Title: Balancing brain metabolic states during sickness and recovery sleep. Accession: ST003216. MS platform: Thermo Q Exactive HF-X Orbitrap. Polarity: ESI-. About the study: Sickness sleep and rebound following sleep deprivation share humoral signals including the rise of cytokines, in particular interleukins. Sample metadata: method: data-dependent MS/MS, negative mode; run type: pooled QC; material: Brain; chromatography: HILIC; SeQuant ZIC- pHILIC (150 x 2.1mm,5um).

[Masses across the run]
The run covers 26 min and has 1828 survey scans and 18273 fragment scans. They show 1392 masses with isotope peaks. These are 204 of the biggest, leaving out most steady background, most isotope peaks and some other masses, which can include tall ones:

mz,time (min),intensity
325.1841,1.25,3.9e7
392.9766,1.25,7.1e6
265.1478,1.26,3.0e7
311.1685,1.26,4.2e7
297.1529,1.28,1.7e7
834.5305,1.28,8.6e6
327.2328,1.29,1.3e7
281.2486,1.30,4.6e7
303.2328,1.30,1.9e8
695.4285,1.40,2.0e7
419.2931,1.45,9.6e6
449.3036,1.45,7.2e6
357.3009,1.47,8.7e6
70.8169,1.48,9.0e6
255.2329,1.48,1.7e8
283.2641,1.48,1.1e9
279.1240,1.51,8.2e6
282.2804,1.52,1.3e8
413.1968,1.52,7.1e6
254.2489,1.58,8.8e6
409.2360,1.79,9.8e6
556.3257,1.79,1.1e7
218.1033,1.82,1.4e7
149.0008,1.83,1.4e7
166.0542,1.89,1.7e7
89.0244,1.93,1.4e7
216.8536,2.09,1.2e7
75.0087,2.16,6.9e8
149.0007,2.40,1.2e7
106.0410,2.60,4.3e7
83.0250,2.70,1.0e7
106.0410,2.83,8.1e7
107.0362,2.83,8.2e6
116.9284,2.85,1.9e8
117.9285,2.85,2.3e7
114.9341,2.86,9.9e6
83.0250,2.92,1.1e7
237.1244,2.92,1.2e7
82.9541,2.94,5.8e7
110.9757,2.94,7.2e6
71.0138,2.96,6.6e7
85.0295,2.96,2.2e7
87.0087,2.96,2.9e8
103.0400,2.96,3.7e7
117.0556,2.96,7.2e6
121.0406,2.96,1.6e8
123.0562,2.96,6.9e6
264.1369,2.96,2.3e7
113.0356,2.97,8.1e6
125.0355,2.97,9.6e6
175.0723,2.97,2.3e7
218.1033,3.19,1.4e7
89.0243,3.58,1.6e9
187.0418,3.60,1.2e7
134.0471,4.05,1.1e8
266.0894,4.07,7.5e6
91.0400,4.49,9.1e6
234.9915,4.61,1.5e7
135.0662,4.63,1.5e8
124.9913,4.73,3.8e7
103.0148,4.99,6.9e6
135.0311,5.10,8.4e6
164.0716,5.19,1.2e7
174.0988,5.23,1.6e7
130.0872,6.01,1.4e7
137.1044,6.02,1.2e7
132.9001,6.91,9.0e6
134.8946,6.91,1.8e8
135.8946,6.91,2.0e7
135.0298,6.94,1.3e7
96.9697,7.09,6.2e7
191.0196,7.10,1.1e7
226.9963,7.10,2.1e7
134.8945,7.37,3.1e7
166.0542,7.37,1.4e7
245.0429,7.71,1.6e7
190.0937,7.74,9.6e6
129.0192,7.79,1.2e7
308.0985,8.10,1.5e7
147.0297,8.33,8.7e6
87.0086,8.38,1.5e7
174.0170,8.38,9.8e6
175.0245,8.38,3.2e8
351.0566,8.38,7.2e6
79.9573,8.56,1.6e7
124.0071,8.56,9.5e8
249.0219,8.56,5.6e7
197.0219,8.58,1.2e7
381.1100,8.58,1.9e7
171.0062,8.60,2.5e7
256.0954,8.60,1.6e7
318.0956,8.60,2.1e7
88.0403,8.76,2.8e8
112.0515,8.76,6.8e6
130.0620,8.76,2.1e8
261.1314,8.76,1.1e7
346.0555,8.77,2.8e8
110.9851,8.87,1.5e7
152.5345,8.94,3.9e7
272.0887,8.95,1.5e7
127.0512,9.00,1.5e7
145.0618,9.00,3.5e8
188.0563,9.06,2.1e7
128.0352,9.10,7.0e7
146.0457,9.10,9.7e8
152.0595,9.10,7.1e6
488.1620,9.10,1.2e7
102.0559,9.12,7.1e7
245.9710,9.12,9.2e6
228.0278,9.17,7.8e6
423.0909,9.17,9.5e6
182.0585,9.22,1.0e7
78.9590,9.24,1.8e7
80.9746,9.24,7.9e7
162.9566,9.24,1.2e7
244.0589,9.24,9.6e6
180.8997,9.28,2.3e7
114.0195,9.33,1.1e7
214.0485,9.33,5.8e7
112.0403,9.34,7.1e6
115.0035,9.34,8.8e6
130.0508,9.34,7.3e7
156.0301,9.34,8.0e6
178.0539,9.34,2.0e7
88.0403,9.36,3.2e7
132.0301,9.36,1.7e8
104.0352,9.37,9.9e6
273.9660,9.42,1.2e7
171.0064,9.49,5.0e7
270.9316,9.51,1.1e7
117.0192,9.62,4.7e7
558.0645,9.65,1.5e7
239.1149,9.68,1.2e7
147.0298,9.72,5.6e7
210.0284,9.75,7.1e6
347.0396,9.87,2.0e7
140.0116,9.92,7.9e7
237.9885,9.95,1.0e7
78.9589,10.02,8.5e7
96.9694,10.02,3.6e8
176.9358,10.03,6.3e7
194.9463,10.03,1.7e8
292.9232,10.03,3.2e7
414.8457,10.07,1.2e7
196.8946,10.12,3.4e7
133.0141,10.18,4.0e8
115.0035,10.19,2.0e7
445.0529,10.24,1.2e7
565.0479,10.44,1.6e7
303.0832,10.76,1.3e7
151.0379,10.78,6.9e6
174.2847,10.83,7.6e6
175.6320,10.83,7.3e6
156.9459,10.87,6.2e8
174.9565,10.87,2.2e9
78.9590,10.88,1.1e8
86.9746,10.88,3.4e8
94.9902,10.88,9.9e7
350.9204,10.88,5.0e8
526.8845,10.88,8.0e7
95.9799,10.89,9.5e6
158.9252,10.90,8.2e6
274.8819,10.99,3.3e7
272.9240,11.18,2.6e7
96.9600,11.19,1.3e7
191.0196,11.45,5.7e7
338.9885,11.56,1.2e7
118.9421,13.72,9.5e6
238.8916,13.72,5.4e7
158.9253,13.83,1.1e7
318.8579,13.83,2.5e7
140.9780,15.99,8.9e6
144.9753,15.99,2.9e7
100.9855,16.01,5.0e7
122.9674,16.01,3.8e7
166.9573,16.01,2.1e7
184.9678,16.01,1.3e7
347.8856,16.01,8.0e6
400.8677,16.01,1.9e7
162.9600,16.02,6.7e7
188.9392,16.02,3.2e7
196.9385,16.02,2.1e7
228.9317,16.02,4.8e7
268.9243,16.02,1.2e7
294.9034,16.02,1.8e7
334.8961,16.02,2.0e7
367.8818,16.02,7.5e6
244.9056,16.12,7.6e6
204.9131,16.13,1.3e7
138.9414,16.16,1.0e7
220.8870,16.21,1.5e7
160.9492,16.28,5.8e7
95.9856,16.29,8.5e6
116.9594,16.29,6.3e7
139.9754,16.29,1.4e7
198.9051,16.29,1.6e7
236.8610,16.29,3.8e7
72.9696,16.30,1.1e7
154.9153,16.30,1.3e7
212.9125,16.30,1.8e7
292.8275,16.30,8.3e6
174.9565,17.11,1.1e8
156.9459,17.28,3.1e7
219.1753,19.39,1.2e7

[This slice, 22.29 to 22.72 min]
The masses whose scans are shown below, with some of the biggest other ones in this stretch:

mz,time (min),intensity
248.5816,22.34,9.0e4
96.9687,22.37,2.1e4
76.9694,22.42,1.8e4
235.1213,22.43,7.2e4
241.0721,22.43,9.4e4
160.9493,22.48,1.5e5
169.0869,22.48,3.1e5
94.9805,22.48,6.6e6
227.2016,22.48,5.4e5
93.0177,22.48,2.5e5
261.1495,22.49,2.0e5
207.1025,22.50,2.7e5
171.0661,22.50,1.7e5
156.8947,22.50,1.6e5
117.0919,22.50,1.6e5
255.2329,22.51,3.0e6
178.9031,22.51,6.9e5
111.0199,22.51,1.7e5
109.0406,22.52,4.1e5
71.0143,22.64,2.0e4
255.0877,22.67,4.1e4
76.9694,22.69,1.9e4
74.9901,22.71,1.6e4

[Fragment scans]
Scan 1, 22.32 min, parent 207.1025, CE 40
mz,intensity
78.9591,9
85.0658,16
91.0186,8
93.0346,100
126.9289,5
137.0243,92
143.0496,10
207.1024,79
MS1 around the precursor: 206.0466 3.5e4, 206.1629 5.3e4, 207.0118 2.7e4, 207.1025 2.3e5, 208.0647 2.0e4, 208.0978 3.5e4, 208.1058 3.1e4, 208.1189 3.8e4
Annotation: C12H15O3-; most likely C12H16O3 as [M-H]-. No structure assigned. Likely class: Benzene and substituted derivatives.
Peak formulas, by exact mass:
- 207.1024 C12H15O3- (precursor)
- 143.0496 C10H7O-
- 137.0243 C7H5O3- loss of C5H10
- 93.0346 C6H5O-
- 85.0658 C5H9O-
Structure candidates for C12H16O3 [M-H]-, most likely first:
- Isoamyl salicylate, CC(C)CCOC(=O)c1ccccc1O: 0.36
- Amyl salicylate, CCCCCOC(=O)c1ccccc1O: 0.21
- 2-methylbutyl 2-hydroxybenzoate, CCC(C)COC(=O)c1ccccc1O: 0.04
- none of these: 0.39

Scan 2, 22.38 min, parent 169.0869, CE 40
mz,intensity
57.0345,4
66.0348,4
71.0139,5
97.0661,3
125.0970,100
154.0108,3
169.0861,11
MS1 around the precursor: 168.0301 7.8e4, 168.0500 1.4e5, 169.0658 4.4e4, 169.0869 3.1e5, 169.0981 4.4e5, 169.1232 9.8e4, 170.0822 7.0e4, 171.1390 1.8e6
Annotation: C9H13O3-; most likely C9H14O3 as [M-H]-. No structure assigned.
Peak formulas, by exact mass:
- 169.0861 C9H13O3- (precursor)
- 125.0970 C8H13O- loss of CO2
- 71.0139 C3H3O2- loss of C6H10O
Structure candidates for C9H14O3 [M-H]-, most likely first:
- CC(=O)C1CC(C(=O)O)C1(C)C: 0.07
- 2,2-dimethyl-4-oxocyclohexane-1-carboxylic acid, CC1(C)CC(=O)CCC1C(=O)O: 0.07
- 3,3-dimethyl-4-oxocyclohexane-1-carboxylic acid, CC1(C)CC(C(=O)O)CCC1=O: 0.05
- 2,2-dimethyl-5-oxocyclohexane-1-carboxylic acid, CC1(C)CCC(=O)CC1C(=O)O: 0.04
- 1-methyl-2-oxabicyclo[2.2.2]octane-3-carboxylic acid, CC12CCC(CC1)C(C(=O)O)O2: 0.03
- none of these: 0.74

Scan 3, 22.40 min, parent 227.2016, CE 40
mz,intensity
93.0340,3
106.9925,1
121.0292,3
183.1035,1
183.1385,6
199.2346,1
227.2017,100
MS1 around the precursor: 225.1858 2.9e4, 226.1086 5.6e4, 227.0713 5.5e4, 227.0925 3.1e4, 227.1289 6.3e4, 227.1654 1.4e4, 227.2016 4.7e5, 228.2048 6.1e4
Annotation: C14H27O2-; most likely C14H28O2 as [M-H]-. No structure assigned.

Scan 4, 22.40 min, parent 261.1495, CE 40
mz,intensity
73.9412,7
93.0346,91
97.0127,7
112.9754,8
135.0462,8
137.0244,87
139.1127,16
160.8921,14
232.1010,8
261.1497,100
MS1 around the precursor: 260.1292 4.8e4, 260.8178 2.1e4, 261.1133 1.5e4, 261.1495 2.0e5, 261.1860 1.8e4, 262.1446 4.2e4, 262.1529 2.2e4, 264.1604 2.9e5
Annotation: C16H21O3-; most likely C16H22O3 as [M-H]-. No structure assigned. Likely class: Benzene and substituted derivatives.
Peak formulas, by exact mass:
- 261.1497 C16H21O3- (precursor)
- 139.1127 C9H15O-
- 137.0244 C7H5O3-
- 93.0346 C6H5O-
Structure candidates for C16H22O3 [M-H]-, most likely first:
- Homosalate, CC1CC(OC(=O)c2ccccc2O)CC(C)(C)C1: 0.52
- none of these: 0.48

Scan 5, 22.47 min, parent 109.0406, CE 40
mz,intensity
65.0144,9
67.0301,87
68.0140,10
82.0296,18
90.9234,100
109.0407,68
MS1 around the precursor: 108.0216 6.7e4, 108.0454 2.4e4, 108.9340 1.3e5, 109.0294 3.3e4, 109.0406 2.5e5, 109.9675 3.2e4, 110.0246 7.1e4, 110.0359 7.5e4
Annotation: C5H5N2O-; most likely C5H6N2O as [M-H]-. No structure assigned.
Peak formulas, by exact mass:
- 109.0407 C5H5N2O- (precursor)
- 82.0296 C4H4NO- loss of HCN
- 68.0140 C3H2NO- loss of C2H3N
- 67.0301 C3H3N2- loss of C2H2O
- 65.0144 C3HN2- loss of C2H4O

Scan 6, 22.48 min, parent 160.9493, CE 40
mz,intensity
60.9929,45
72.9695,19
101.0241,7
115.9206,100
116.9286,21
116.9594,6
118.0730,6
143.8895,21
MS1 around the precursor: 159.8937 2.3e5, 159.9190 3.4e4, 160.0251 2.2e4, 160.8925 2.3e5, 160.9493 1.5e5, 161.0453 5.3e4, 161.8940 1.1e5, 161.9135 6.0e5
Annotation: Likely inorganic or metal-containing ion. The spectrum may be mixed.

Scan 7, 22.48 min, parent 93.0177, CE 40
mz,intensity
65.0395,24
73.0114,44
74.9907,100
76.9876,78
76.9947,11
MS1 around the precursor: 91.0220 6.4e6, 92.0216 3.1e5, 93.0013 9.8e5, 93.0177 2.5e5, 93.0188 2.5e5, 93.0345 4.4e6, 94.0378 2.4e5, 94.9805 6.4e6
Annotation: Neutral losses: HF to 73.0114. The spectrum may be mixed.

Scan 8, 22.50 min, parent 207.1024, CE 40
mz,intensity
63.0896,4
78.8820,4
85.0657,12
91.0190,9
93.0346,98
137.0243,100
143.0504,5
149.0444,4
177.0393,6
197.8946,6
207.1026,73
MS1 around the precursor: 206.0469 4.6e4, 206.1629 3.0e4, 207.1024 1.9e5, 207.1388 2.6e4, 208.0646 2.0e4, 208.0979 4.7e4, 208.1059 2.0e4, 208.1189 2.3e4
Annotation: C12H15O3-; most likely C12H16O3 as [M-H]-. No structure assigned. Likely class: Benzene and substituted derivatives.
Peak formulas, by exact mass:
- 207.1026 C12H15O3- (precursor)
- 143.0504 C10H7O-
- 137.0243 C7H5O3- loss of C5H10
- 93.0346 C6H5O-
- 85.0657 C5H9O-
Structure candidates for C12H16O3 [M-H]-, most likely first:
- Isoamyl salicylate, CC(C)CCOC(=O)c1ccccc1O: 0.36
- Amyl salicylate, CCCCCOC(=O)c1ccccc1O: 0.21
- 2-methylbutyl 2-hydroxybenzoate, CCC(C)COC(=O)c1ccccc1O: 0.04
- none of these: 0.39

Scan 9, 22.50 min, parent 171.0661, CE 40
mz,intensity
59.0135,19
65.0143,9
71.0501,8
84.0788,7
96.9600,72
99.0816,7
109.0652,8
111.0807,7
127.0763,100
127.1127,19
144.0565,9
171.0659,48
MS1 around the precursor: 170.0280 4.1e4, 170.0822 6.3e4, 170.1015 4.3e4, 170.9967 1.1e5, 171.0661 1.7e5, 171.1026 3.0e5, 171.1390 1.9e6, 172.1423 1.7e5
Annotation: Composition C8H11O4-; not identified further.
Peak formulas, by exact mass:
- 171.0659 C8H11O4- (precursor)
- 127.0763 C7H11O2- loss of CO2
- 109.0652 C7H9O- loss of CH2O3
- 99.0816 C6H11O- loss of C2O3
- 71.0501 C4H7O-
- 59.0135 C2H3O2-

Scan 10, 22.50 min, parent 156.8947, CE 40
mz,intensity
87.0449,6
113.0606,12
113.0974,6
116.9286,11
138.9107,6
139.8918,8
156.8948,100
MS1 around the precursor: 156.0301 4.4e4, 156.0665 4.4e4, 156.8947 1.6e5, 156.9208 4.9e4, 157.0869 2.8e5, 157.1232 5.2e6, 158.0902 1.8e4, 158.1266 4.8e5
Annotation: Likely inorganic or metal-containing ion. The spectrum may be mixed.

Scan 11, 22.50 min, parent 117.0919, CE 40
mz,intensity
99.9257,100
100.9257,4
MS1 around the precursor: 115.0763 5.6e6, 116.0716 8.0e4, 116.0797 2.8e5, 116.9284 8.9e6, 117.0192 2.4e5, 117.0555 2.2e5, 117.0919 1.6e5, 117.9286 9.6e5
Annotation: Tentative composition C6H13O2-. The spectrum may be mixed.

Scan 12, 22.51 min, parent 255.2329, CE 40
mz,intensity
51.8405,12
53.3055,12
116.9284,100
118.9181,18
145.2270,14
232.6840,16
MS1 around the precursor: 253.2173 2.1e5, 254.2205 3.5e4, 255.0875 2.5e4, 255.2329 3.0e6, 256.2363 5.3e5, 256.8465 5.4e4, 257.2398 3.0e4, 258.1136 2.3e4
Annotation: Composition C16H31O2-; not identified further. This scan alone may not settle the call. Much of the strong signal is not assigned to this ion.

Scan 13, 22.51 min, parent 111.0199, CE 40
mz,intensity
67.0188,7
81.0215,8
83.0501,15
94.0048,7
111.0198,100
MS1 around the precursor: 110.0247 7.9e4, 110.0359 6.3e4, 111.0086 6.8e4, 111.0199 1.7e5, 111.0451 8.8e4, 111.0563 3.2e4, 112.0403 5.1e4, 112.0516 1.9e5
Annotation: C4H3N2O2-; most likely C4H4N2O2 as [M-H]-. No structure assigned. The spectrum may be mixed.

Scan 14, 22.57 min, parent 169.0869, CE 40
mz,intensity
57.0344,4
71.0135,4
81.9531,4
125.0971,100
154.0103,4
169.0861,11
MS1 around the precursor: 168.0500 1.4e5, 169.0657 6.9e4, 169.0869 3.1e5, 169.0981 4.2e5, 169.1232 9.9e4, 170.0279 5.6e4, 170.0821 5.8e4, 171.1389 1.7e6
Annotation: C9H13O3-; most likely C9H14O3 as [M-H]-. No structure assigned. This scan alone may not settle the call. The spectrum may be mixed.
Peak formulas, by exact mass:
- 169.0861 C9H13O3- (precursor)
- 125.0971 C8H13O- loss of CO2
- 71.0135 C3H3O2- loss of C6H10O

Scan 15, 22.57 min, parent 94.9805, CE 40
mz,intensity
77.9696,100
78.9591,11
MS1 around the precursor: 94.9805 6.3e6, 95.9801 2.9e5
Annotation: Likely inorganic or metal-containing ion.

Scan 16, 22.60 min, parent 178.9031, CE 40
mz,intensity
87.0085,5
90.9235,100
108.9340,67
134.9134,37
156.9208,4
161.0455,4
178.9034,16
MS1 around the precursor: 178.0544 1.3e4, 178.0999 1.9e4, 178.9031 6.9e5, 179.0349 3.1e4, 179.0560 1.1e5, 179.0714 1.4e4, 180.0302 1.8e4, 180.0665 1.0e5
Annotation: Likely inorganic or metal-containing ion.

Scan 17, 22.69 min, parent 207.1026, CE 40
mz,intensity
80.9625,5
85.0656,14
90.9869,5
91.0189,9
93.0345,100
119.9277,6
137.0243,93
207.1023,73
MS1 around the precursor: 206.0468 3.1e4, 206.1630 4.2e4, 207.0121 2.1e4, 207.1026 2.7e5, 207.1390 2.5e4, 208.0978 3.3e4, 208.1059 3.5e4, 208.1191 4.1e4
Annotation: C12H15O3-; most likely C12H16O3 as [M-H]-. No structure assigned. Likely class: Benzene and substituted derivatives.
Peak formulas, by exact mass:
- 207.1023 C12H15O3- (precursor)
- 137.0243 C7H5O3- loss of C5H10
- 93.0345 C6H5O-
- 85.0656 C5H9O-
Structure candidates for C12H16O3 [M-H]-, most likely first:
- Isoamyl salicylate, CC(C)CCOC(=O)c1ccccc1O: 0.35
- Amyl salicylate, CCCCCOC(=O)c1ccccc1O: 0.21
- 2-methylbutyl 2-hydroxybenzoate, CCC(C)COC(=O)c1ccccc1O: 0.04
- none of these: 0.40

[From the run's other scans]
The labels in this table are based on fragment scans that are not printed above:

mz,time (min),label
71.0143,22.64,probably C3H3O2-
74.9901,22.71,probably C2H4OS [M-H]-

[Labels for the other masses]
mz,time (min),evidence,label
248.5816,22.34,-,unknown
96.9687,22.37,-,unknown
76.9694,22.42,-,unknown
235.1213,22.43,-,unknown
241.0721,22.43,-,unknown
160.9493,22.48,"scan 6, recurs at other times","probably an inorganic or metal-containing ion (perhaps background, or a peak's tail)"
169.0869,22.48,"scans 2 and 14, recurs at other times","probably C9H14O3 [M-H]- (perhaps background, or a peak's tail)"
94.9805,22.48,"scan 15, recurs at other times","probably an inorganic or metal-containing ion (perhaps background, or a peak's tail)"
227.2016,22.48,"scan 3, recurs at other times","probably C14H28O2 [M-H]- (perhaps background, or a peak's tail)"
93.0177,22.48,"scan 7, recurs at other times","unknown (perhaps background, or a peak's tail)"
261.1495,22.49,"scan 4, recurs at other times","probably C16H22O3 [M-H]- (perhaps background, or a peak's tail)"
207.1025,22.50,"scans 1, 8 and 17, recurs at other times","probably C12H16O3 [M-H]- (perhaps background, or a peak's tail)"
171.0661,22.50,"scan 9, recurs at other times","C8H11O4- (perhaps background, or a peak's tail)"
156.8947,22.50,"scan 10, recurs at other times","probably an inorganic or metal-containing ion (perhaps background, or a peak's tail)"
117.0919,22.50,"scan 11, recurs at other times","tentatively C6H13O2- (the spectrum may be mixed) (perhaps background, or a peak's tail)"
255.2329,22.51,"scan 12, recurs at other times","probably C16H31O2- (the spectrum may be mixed) (perhaps background, or a peak's tail)"
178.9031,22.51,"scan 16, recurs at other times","probably an inorganic or metal-containing ion (perhaps background, or a peak's tail)"
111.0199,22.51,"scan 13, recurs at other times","probably C4H4N2O2 [M-H]- (the spectrum may be mixed) (perhaps background, or a peak's tail)"
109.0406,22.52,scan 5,probably C5H6N2O [M-H]-
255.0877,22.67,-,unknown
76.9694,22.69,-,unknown